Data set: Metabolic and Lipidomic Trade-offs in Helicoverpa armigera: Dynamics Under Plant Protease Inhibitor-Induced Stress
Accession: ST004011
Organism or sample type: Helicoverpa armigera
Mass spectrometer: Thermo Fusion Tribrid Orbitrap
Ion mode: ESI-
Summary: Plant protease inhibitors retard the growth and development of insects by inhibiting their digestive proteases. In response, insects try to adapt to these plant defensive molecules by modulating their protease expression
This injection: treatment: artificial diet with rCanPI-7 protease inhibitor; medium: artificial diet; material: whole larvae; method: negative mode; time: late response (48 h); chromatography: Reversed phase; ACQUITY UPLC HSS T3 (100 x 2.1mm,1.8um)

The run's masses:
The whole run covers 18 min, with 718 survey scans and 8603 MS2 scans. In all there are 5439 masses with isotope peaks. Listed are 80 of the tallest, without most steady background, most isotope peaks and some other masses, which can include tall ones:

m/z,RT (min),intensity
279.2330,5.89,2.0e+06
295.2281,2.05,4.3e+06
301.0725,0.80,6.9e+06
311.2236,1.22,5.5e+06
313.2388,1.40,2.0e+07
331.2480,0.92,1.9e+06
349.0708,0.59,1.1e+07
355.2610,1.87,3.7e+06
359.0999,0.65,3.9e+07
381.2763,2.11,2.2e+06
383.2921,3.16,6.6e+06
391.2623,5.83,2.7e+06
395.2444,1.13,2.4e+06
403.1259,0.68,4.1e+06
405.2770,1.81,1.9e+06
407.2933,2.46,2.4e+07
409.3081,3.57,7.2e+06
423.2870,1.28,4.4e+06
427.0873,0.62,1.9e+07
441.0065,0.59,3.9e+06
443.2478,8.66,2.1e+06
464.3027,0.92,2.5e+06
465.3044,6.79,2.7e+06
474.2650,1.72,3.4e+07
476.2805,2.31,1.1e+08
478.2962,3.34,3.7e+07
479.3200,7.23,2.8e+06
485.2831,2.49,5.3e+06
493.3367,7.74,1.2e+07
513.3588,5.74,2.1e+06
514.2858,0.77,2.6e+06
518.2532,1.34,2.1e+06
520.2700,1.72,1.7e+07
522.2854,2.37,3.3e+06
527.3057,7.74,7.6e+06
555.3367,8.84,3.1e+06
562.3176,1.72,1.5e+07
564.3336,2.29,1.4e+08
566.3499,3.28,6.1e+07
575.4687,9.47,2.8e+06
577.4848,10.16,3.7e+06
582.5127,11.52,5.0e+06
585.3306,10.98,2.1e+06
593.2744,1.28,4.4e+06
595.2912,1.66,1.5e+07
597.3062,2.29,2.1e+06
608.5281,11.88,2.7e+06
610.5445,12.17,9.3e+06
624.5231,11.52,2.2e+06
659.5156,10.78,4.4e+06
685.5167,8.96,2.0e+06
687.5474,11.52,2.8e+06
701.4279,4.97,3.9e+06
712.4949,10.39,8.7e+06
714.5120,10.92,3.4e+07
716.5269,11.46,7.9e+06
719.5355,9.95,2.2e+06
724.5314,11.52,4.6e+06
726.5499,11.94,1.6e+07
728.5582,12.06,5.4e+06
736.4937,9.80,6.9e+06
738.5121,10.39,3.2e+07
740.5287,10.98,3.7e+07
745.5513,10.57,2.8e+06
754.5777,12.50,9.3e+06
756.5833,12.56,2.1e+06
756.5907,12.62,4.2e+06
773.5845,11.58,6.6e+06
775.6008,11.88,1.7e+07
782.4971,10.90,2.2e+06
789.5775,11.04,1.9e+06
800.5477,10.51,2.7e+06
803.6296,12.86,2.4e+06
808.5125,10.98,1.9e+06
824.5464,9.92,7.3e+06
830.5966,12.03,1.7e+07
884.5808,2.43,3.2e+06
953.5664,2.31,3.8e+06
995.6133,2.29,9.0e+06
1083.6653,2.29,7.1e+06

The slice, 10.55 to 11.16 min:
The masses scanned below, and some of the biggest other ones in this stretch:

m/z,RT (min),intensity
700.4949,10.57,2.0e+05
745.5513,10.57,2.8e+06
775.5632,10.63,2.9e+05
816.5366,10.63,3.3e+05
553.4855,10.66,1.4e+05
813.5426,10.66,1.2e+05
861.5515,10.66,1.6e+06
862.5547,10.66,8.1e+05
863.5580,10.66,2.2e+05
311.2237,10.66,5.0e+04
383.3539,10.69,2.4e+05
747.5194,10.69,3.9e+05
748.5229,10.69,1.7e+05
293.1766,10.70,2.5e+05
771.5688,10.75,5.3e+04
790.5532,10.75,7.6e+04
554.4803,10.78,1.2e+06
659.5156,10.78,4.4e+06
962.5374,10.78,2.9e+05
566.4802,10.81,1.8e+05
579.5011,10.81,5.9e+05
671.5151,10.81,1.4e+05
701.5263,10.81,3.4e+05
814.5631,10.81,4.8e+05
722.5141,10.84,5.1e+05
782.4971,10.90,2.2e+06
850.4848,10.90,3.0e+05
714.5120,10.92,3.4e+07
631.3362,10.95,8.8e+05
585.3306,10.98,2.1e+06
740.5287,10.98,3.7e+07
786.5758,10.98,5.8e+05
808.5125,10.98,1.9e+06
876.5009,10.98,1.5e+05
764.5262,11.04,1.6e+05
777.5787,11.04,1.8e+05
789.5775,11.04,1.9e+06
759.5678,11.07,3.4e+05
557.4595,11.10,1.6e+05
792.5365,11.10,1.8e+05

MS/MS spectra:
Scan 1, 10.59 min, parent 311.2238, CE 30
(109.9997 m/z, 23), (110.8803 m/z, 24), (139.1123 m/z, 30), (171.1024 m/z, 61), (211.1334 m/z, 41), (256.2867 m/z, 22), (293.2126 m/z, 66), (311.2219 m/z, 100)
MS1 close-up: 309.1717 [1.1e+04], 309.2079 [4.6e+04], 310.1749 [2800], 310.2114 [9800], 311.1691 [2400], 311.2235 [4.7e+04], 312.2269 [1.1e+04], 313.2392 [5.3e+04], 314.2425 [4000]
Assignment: The ion is C18H31O4-. May be an in-source fragment. Estimated probability 1.00.
Assigned peaks:
139.1123 = C9H15O- loss of C9H16O3
171.1024 = C9H15O3- loss of C9H16O
211.1334 = C12H19O3- loss of C6H12O
293.2126 = C18H29O3- loss of H2O
311.2219 = C18H31O4- precursor

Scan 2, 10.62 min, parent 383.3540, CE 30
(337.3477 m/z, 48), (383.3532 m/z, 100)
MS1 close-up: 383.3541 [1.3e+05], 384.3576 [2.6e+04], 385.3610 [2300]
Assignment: The ion is C24H47O3-. Estimated probability 1.00. Likely class: Fatty Acyls.
Assigned peaks:
337.3477 = C23H45O- loss of CH2O2
383.3532 = C24H47O3- precursor

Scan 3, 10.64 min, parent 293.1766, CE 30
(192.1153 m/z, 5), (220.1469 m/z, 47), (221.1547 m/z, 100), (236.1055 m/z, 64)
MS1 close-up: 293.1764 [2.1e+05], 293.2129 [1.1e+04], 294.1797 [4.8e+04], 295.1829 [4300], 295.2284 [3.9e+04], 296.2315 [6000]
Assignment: Ion C17H25O4-, likely [M-H]- of C17H26O4; structure open. Estimated probability 0.98.
Assigned peaks:
220.1469 = C14H20O2-•
221.1547 = C14H21O2- loss of C3H4O2
236.1055 = C13H16O4-•
Chance of each structure for C17H26O4 [M-H]-:
CC(C)(C)C1=CC(O)(CCC(=O)O)C=C(C(C)(C)C)C1=O, p=36%
CCOC(=O)C1=CC(O)(C(C)(C)C)C(=O)C(C(C)(C)C)=C1, p=4%
(3,5-ditert-butyl-4-hydroxyphenyl) 3-hydroxypropanoate, CC(C)(C)c1cc(OC(=O)CCO)cc(C(C)(C)C)c1O, p=4%
other, p=56%

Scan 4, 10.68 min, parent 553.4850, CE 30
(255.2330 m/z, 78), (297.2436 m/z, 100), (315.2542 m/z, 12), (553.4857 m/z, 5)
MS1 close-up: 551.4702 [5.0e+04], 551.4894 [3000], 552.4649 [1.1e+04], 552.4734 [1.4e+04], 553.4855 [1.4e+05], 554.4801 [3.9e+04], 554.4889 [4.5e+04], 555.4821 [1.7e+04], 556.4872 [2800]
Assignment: The ion is C34H65O5-. Estimated probability 0.98. Likely class: Fatty Acyls.
Assigned peaks:
255.2330 = C16H31O2-
297.2436 = C18H33O3-
315.2542 = C18H35O4-
553.4857 = C34H65O5- precursor

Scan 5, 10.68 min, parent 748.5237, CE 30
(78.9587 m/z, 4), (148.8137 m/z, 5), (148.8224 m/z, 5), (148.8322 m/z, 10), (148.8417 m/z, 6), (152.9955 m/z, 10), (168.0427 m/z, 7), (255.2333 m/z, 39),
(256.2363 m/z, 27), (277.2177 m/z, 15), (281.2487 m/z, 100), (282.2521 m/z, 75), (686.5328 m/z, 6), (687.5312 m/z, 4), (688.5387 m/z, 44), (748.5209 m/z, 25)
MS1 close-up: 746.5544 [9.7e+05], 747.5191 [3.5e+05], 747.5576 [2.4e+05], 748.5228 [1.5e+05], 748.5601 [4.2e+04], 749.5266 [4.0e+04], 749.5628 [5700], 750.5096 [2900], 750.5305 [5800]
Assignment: The ion is C40H76O10P-. What was isolated is the M+1 isotope of that ion.

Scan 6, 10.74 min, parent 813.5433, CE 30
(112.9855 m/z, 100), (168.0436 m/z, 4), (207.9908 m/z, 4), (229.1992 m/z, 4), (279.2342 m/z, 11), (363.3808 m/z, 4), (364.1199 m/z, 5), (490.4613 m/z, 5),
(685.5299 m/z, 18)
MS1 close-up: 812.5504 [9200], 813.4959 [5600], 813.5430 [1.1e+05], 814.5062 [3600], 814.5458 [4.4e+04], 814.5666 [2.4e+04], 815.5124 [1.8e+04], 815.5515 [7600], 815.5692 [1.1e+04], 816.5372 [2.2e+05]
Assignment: Ion formula probably C41H79N2NaO10P-. This ion alone may not settle the call. Estimated probability 0.75.
Assigned peaks:
112.9855 = C2H2NaO4-
279.2342 = C18H31O2-

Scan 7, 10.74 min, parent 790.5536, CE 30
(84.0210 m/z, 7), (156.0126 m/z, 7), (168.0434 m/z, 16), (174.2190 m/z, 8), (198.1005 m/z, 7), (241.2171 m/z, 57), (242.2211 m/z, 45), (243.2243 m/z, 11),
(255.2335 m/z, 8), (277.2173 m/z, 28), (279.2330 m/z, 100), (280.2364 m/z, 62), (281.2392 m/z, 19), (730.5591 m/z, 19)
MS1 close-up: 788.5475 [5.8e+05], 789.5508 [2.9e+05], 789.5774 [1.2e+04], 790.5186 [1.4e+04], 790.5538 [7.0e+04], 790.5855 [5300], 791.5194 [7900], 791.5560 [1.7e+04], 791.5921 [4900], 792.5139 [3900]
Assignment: Ion formula probably C42H79NO10P-.

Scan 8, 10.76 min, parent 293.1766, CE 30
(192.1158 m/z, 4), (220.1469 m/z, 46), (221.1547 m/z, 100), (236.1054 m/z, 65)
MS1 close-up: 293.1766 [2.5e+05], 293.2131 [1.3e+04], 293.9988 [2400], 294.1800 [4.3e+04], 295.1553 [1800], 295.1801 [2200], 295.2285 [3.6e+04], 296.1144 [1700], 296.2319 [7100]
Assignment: Ion C17H25O4-, likely [M-H]- of C17H26O4; structure open. Estimated probability 0.98.
Assigned peaks:
220.1469 = C14H20O2-•
221.1547 = C14H21O2- loss of C3H4O2
236.1054 = C13H16O4-•
Chance of each structure for C17H26O4 [M-H]-:
CC(C)(C)C1=CC(O)(CCC(=O)O)C=C(C(C)(C)C)C1=O, p=36%
CCOC(=O)C1=CC(O)(C(C)(C)C)C(=O)C(C(C)(C)C)=C1, p=4%
(3,5-ditert-butyl-4-hydroxyphenyl) 3-hydroxypropanoate, CC(C)(C)c1cc(OC(=O)CCO)cc(C(C)(C)C)c1O, p=4%
other, p=56%

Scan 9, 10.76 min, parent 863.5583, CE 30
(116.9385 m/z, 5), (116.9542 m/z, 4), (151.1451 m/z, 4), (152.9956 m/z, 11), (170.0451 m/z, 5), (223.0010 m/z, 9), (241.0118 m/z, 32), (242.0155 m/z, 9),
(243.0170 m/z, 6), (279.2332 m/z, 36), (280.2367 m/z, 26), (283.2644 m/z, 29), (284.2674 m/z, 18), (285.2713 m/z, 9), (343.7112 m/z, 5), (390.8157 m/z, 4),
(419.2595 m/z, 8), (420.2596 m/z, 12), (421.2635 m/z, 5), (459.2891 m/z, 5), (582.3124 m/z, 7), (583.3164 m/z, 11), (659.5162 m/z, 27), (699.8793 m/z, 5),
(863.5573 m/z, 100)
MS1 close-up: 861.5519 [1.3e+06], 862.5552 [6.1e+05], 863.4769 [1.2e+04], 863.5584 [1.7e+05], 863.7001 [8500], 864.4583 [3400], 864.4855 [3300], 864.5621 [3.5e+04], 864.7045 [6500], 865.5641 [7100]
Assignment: Likely the lipid PI 36:2 (C45H83O13P, [M-H]-). What was isolated is the M+2 isotope of that ion. Estimated probability 0.83.

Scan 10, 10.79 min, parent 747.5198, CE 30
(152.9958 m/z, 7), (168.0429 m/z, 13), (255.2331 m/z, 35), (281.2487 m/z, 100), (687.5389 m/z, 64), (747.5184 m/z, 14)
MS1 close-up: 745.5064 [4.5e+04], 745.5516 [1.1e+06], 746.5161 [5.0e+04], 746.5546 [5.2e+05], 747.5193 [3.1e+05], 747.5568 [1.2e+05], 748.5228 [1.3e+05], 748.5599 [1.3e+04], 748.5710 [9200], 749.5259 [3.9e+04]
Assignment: Lipid: PG 16:0_18:1 (C40H77O10P, [M-H]-).
Assigned peaks:
152.9958 = C3H6O5P-
168.0429 = C8H8O4-•
255.2331 = C16H31O2-
281.2487 = C18H33O2-
747.5184 = C40H76O10P- precursor

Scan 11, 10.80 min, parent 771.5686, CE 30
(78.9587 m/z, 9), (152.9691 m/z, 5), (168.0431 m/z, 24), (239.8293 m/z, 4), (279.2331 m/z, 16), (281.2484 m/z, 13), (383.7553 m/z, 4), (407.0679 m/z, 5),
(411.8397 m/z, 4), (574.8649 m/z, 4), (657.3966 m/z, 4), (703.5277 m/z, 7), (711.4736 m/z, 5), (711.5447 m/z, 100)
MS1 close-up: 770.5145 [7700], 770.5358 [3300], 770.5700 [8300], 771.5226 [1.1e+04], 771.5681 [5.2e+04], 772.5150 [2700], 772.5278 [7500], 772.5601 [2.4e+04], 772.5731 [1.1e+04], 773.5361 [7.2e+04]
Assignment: SM 36:3;O2, C41H79N2O6P, [M+HCOO]-; sphingomyelin by its class-specific fragments.
Assigned peaks:
78.9587 = O3P-
168.0431 = C4H11NO4P-
279.2331 = C18H31O2-
281.2484 = C18H33O2-
711.5447 = C40H76N2O6P- loss of C2H4O2

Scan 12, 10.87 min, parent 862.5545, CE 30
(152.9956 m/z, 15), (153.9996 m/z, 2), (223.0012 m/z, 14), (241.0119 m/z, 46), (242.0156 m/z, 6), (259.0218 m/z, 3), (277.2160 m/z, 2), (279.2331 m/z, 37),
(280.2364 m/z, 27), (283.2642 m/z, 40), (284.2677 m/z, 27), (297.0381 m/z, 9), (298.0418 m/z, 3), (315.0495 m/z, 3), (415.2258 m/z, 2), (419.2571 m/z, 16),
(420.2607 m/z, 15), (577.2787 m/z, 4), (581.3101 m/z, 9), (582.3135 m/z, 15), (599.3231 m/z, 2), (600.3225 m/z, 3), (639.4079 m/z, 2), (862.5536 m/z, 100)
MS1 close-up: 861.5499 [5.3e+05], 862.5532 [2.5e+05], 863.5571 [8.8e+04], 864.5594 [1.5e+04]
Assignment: [M-H]- of PI 36:2, C45H83O13P. What was isolated is the M+1 isotope of that ion. Estimated probability 0.91.

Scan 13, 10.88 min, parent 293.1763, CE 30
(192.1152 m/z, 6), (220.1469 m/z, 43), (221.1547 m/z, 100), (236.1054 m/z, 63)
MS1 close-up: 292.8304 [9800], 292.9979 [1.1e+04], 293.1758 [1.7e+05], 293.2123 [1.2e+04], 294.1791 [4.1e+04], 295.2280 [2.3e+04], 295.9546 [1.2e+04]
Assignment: Ion C17H25O4-, likely [M-H]- of C17H26O4; structure open. Estimated probability 0.98.
Assigned peaks:
220.1469 = C14H20O2-•
221.1547 = C14H21O2- loss of C3H4O2
236.1054 = C13H16O4-•
Chance of each structure for C17H26O4 [M-H]-:
CC(C)(C)C1=CC(O)(CCC(=O)O)C=C(C(C)(C)C)C1=O, p=36%
CCOC(=O)C1=CC(O)(C(C)(C)C)C(=O)C(C(C)(C)C)=C1, p=4%
(3,5-ditert-butyl-4-hydroxyphenyl) 3-hydroxypropanoate, CC(C)(C)c1cc(OC(=O)CCO)cc(C(C)(C)C)c1O, p=4%
other, p=56%

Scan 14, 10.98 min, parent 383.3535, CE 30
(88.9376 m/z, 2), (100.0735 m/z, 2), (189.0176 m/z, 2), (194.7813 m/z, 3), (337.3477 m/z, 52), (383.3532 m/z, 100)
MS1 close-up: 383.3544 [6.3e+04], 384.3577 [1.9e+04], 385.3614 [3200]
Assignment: The ion is C24H47O3-. Estimated probability 0.98.
Assigned peaks:
337.3477 = C23H45O- loss of CH2O2
383.3532 = C24H47O3- precursor

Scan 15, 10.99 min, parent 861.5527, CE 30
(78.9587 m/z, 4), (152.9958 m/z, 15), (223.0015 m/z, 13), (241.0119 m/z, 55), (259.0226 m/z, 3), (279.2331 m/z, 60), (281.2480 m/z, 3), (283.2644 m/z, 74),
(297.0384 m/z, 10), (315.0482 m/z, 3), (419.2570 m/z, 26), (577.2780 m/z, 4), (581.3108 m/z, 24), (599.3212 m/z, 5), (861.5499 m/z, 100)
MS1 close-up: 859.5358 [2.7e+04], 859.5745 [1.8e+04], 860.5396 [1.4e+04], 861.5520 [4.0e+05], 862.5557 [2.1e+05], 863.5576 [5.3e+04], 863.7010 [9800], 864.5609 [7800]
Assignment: The fragments point to phosphatidylinositol: PI 18:0_18:2, C45H83O13P, [M-H]-.
Assigned peaks:
78.9587 = O3P-
152.9958 = C3H6O5P-
223.0015 = C6H8O7P-
241.0119 = C6H10O8P-
259.0226 = C6H12O9P-
279.2331 = C18H31O2-
281.2480 = C18H33O2-
283.2644 = C18H35O2-
297.0384 = C9H14O9P-
315.0482 = C9H16O10P-
577.2780 = C27H46O11P-
581.3108 = C27H50O11P-
599.3212 = C27H52O12P-
861.5499 = C45H82O13P- precursor

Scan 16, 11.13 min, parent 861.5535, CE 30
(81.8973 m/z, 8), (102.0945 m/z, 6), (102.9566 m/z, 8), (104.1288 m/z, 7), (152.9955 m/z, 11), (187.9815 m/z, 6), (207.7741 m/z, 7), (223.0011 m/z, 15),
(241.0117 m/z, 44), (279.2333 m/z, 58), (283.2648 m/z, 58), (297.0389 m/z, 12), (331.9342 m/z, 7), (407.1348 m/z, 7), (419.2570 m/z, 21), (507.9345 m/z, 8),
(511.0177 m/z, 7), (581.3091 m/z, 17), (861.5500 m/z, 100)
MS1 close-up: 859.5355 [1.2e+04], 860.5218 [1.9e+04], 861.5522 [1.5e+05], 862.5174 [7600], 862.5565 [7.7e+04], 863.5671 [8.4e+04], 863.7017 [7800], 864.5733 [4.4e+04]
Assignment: Level 3: PI 18:0_18:2 | C45H83O13P | [M-H]-.
Assigned peaks:
152.9955 = C3H6O5P-
223.0011 = C6H8O7P-
241.0117 = C6H10O8P-
279.2333 = C18H31O2-
283.2648 = C18H35O2-
581.3091 = C27H50O11P-
861.5500 = C45H82O13P- precursor

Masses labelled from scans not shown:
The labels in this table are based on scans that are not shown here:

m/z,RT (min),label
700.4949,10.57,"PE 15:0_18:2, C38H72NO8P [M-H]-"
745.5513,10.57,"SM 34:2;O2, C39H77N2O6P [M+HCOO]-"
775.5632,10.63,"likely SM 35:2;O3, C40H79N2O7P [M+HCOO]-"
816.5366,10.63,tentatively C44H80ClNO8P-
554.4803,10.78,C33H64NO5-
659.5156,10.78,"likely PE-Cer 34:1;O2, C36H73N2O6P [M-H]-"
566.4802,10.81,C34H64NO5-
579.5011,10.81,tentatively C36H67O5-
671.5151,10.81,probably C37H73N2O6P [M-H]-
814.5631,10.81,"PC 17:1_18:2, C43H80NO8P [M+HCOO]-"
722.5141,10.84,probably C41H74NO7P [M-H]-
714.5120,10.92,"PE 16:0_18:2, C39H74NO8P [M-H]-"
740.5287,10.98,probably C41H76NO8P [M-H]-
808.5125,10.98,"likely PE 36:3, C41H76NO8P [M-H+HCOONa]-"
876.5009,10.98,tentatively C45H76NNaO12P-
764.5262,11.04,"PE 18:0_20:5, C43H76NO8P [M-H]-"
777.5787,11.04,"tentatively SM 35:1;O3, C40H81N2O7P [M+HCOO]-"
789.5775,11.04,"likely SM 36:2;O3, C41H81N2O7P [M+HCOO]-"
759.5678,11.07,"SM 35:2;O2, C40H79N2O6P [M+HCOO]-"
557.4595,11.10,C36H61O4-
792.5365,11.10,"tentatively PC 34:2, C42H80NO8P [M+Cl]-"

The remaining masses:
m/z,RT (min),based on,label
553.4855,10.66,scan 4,C34H65O5-
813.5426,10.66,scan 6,tentatively C41H79N2NaO10P-
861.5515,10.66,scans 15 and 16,"PI 18:0_18:2, C45H83O13P [M-H]-"
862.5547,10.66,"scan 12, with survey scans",probably an isotope peak of 861.5515
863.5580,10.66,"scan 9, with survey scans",probably an isotope peak of 861.5515
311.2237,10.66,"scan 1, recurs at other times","C18H31O4- (perhaps background, or a peak's tail)"
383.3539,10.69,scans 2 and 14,C24H47O3-
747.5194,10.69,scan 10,"PG 16:0_18:1 or its isomer BMP, C40H77O10P [M-H]-"
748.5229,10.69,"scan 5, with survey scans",probably an isotope peak of 747.5194
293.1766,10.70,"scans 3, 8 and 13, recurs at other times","probably C17H26O4 [M-H]- (perhaps background, or a peak's tail)"
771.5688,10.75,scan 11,"SM 36:3;O2, C41H79N2O6P [M+HCOO]-"
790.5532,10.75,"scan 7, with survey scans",probably an isotope peak of 788.5472
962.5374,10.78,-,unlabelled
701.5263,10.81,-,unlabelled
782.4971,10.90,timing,probably [M-H+HCOONa]- of the molecule that gives 714.5120 (PE 16:0_18:2)
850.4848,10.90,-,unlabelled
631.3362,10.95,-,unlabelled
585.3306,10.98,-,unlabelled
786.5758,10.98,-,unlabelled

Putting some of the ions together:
- At 10.92 min, 2 masses probably come from one molecule, PE 16:0_18:2 (C39H74NO8P): 714.5120 [M-H]- and 782.4971 [M-H+HCOONa]-.